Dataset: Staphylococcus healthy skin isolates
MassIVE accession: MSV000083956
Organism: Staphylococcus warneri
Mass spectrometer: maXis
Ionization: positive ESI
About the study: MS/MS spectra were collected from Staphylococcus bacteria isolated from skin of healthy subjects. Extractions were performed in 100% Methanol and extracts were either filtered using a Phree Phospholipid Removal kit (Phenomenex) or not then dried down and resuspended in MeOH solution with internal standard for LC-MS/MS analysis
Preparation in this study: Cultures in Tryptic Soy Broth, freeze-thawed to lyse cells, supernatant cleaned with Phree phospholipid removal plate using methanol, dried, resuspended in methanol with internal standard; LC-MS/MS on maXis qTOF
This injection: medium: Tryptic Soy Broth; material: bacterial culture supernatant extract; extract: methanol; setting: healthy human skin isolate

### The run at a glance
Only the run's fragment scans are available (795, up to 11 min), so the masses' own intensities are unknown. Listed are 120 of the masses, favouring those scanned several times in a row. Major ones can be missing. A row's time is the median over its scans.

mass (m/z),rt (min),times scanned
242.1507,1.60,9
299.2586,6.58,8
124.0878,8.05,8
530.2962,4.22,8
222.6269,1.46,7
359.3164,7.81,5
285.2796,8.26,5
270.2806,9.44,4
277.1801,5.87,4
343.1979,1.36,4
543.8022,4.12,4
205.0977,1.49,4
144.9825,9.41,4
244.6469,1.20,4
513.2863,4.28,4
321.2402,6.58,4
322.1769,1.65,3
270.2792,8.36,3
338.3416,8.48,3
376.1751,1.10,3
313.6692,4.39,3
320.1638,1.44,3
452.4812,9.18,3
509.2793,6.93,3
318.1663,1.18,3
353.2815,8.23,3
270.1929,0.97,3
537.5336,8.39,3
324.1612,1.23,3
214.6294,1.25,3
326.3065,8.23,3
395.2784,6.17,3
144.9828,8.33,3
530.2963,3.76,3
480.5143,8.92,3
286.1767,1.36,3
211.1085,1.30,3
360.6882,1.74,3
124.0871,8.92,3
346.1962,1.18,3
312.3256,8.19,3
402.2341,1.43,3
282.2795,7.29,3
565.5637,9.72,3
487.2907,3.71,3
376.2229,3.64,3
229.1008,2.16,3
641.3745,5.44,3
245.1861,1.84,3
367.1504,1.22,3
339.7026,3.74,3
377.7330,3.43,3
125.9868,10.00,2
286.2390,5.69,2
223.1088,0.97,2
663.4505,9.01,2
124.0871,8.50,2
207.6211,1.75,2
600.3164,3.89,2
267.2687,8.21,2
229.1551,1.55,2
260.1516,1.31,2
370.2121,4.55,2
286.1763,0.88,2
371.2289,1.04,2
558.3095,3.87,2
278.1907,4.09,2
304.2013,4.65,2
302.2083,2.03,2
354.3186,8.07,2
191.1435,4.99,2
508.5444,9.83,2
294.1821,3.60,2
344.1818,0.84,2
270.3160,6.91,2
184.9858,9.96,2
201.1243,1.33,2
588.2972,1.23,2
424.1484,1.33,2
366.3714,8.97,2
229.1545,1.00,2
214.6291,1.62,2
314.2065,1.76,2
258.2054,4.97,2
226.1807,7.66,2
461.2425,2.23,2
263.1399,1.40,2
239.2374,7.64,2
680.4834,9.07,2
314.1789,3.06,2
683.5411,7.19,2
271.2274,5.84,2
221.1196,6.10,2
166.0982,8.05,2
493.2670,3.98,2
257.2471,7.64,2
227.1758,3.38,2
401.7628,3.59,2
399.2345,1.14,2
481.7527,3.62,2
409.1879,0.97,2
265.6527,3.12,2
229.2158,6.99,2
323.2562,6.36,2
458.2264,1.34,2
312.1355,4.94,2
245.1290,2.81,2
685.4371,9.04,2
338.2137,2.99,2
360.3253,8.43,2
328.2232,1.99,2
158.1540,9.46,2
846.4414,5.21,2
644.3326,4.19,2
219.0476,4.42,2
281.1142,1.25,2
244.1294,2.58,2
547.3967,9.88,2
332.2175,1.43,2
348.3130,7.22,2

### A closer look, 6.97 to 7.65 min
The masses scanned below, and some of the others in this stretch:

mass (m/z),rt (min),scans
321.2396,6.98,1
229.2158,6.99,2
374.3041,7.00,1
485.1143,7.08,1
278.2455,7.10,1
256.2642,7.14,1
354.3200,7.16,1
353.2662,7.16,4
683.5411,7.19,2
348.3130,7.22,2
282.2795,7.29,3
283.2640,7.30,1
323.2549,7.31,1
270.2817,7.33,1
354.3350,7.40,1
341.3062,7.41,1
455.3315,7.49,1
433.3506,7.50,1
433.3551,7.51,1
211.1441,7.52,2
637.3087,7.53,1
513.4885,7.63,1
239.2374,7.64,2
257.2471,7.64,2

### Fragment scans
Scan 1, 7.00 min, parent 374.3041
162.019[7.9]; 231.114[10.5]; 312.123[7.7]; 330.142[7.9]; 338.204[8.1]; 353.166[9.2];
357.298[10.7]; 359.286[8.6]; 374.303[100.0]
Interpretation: Ion formula probably C22H41NNaO2+. This ion alone may not settle the call.

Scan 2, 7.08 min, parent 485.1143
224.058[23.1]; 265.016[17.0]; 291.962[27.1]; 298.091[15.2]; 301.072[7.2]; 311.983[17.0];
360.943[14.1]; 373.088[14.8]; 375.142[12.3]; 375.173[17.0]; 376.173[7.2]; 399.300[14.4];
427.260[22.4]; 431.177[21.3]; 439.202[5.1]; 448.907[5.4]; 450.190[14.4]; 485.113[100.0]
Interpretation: Ion formula probably C23H21F3N2NaO3S+. This ion alone may not settle the call.

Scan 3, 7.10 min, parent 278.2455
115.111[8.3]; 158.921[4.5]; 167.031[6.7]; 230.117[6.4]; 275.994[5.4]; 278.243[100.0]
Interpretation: Ion formula probably C16H33NNaO+. This ion alone may not settle the call.

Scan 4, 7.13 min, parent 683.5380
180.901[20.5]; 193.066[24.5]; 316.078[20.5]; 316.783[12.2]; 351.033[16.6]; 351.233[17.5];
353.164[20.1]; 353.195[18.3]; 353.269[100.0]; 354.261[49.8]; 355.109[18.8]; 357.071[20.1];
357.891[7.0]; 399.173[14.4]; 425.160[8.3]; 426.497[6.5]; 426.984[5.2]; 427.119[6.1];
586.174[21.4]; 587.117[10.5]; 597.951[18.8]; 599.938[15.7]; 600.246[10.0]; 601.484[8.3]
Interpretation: Ion formula probably C38H76NaO8+. This scan alone may not settle the call. Some main peaks are unassigned, so the spectrum may be mixed.

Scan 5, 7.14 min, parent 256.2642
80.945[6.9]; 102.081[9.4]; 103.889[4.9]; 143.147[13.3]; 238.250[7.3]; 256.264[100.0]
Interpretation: Ion formula probably C16H34NO+. This scan alone may not settle the call.

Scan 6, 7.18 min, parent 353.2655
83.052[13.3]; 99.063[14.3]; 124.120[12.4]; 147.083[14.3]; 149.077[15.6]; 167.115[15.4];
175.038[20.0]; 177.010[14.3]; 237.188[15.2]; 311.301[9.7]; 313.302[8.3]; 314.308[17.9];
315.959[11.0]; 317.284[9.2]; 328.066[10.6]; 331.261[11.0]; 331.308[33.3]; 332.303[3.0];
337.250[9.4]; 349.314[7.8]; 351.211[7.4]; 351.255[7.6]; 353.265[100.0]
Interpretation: Ion formula probably C19H38NaO4+. This ion alone may not settle the call. Some main peaks are unassigned, so the spectrum may be mixed.

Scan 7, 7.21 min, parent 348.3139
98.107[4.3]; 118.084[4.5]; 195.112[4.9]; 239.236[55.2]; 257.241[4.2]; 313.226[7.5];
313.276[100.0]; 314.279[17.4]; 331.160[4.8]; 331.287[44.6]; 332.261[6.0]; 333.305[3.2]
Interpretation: Likely the lipid MG 16:0 (C19H38O4, [M+NH4]+).
Peaks: 239.236 C16H31O+; 313.276 C19H37O3+; 331.287 C19H39O4+

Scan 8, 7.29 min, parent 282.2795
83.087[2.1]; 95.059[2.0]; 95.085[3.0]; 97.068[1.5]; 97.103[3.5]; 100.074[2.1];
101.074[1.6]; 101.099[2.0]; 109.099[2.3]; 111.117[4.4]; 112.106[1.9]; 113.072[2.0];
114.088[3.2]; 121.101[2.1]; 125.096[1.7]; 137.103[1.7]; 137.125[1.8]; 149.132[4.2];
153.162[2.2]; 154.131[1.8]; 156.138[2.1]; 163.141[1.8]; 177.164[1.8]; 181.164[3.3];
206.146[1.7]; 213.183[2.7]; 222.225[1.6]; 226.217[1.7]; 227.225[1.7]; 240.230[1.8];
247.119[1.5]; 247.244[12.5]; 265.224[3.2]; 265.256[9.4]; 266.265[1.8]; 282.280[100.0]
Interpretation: Likely the lipid FA 18:1 amide (C18H35NO, [M+H]+).

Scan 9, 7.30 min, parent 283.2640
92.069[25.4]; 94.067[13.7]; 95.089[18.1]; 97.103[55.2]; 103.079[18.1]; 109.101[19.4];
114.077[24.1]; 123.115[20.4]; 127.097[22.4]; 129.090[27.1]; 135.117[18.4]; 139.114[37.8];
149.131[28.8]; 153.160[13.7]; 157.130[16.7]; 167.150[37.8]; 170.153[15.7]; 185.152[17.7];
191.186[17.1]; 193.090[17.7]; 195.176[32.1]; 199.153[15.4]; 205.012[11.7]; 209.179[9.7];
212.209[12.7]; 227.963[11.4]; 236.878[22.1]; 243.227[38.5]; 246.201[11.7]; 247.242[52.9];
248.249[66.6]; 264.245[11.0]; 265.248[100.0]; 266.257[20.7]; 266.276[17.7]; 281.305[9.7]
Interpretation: Ion formula probably C18H35O2+.

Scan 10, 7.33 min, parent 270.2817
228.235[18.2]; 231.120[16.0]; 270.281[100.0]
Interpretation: Ion formula probably C17H36NO+. This scan alone may not settle the call.

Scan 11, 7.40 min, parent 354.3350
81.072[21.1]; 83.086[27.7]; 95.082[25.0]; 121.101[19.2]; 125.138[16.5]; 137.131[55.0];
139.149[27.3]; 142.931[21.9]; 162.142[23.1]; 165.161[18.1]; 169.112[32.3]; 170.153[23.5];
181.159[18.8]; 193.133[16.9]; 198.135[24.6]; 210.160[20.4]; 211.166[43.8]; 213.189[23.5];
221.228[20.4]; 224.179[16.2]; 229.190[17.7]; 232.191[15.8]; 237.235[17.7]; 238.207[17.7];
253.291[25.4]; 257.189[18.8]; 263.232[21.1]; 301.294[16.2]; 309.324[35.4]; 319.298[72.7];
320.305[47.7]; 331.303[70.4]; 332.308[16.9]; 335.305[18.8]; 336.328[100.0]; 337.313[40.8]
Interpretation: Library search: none. No confident formula. Mass differences fit H2O + NH3 to 319.298. Low-mass fragments fit 139.149 C10H19+, 83.086 C6H11+.

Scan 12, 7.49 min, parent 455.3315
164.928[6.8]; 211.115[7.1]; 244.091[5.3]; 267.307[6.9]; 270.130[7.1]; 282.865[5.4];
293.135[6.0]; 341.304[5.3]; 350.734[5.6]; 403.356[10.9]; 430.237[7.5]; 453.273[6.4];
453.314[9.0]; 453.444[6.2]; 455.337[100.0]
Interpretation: Ion formula probably C24H48NaO6+. This ion alone may not settle the call.

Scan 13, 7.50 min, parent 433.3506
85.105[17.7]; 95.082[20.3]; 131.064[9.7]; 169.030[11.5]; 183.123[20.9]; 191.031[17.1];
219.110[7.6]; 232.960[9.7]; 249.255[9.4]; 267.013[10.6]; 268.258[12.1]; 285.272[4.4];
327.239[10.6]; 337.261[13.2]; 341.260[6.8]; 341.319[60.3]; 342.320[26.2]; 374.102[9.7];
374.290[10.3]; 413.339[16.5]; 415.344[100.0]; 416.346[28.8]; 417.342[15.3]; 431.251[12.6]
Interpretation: Ion formula probably C24H49O6+. This scan alone may not settle the call. Some main peaks are unassigned, so the spectrum may be mixed.

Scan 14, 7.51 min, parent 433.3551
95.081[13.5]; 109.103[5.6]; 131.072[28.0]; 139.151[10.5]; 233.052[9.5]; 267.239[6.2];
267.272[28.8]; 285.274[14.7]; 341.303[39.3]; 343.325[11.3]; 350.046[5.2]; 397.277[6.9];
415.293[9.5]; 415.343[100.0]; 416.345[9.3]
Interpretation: Ion formula probably C24H49O6+. This scan alone may not settle the call.
Peaks: 109.103 C8H13+; 131.072 C6H11O3+; 341.303 C21H41O3+; 415.343 C24H47O5+
Chance of each structure for C24H48O6 [M+H]+: 3-(2,3-Dihydroxypropoxy)-2-hydroxypropyl stearate, CCCCCCCCCCCCCCCCCC(=O)OCC(O)COCC(O)CO (0.24); CC(C)CCCCCCCCCCCCCCC(=O)OCC(O)COCC(O)CO (0.06); [2-(2,3-dihydroxypropoxy)-3-hydroxypropyl] octadecanoate, CCCCCCCCCCCCCCCCCC(=O)OCC(CO)OCC(O)CO (0.04); CCCCCCCCCCCCCCCCCC(=O)OC(CO)COCC(O)CO (0.03); other (0.63)

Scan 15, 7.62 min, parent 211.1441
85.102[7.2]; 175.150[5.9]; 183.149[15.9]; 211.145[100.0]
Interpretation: Ion C11H19N2O2+, likely [M+H]+ of C11H18N2O2; structure open.
Peaks: 85.102 C6H13+; 183.149 C10H19N2O+; 211.145 C11H19N2O2+ (precursor)
Chance of each structure for C11H18N2O2 [M+H]+: Cyclo(proline-leucine), CC(C)CC1NC(=O)C2CCCN2C1=O (0.30); other (0.70)

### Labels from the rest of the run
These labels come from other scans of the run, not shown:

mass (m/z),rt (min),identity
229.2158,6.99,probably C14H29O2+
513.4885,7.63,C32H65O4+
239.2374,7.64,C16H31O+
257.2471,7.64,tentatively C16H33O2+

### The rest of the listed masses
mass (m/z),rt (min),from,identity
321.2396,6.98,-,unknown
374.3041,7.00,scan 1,tentatively C22H41NNaO2+
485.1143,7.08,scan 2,tentatively C23H21F3N2NaO3S+
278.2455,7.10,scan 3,tentatively C16H33NNaO+
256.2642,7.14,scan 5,tentatively C16H34NO+
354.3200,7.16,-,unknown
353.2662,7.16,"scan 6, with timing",probably [M+Na]+ of the molecule that gives 348.3130 (likely MG 16:0)
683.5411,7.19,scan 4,tentatively C38H76NaO8+ (the spectrum may be mixed)
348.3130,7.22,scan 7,"likely MG 16:0, C19H38O4 [M+NH4]+"
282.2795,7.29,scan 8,"likely FA 18:1 amide, C18H35NO [M+H]+, usually a lab contaminant"
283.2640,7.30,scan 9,tentatively C18H35O2+
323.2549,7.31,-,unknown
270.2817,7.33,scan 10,tentatively C17H36NO+
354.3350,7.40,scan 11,unknown
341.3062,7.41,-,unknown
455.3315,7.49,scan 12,tentatively C24H48NaO6+
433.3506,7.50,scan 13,tentatively C24H49O6+ (the spectrum may be mixed)
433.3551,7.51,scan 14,tentatively C24H49O6+
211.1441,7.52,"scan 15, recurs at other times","probably C11H18N2O2 [M+H]+ (perhaps background, or a peak's tail)"
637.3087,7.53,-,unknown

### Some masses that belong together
- At 7.22 min, 2 masses probably come from one molecule, likely MG 16:0 (C19H38O4): 348.3130 [M+NH4]+ and 353.2662 [M+Na]+.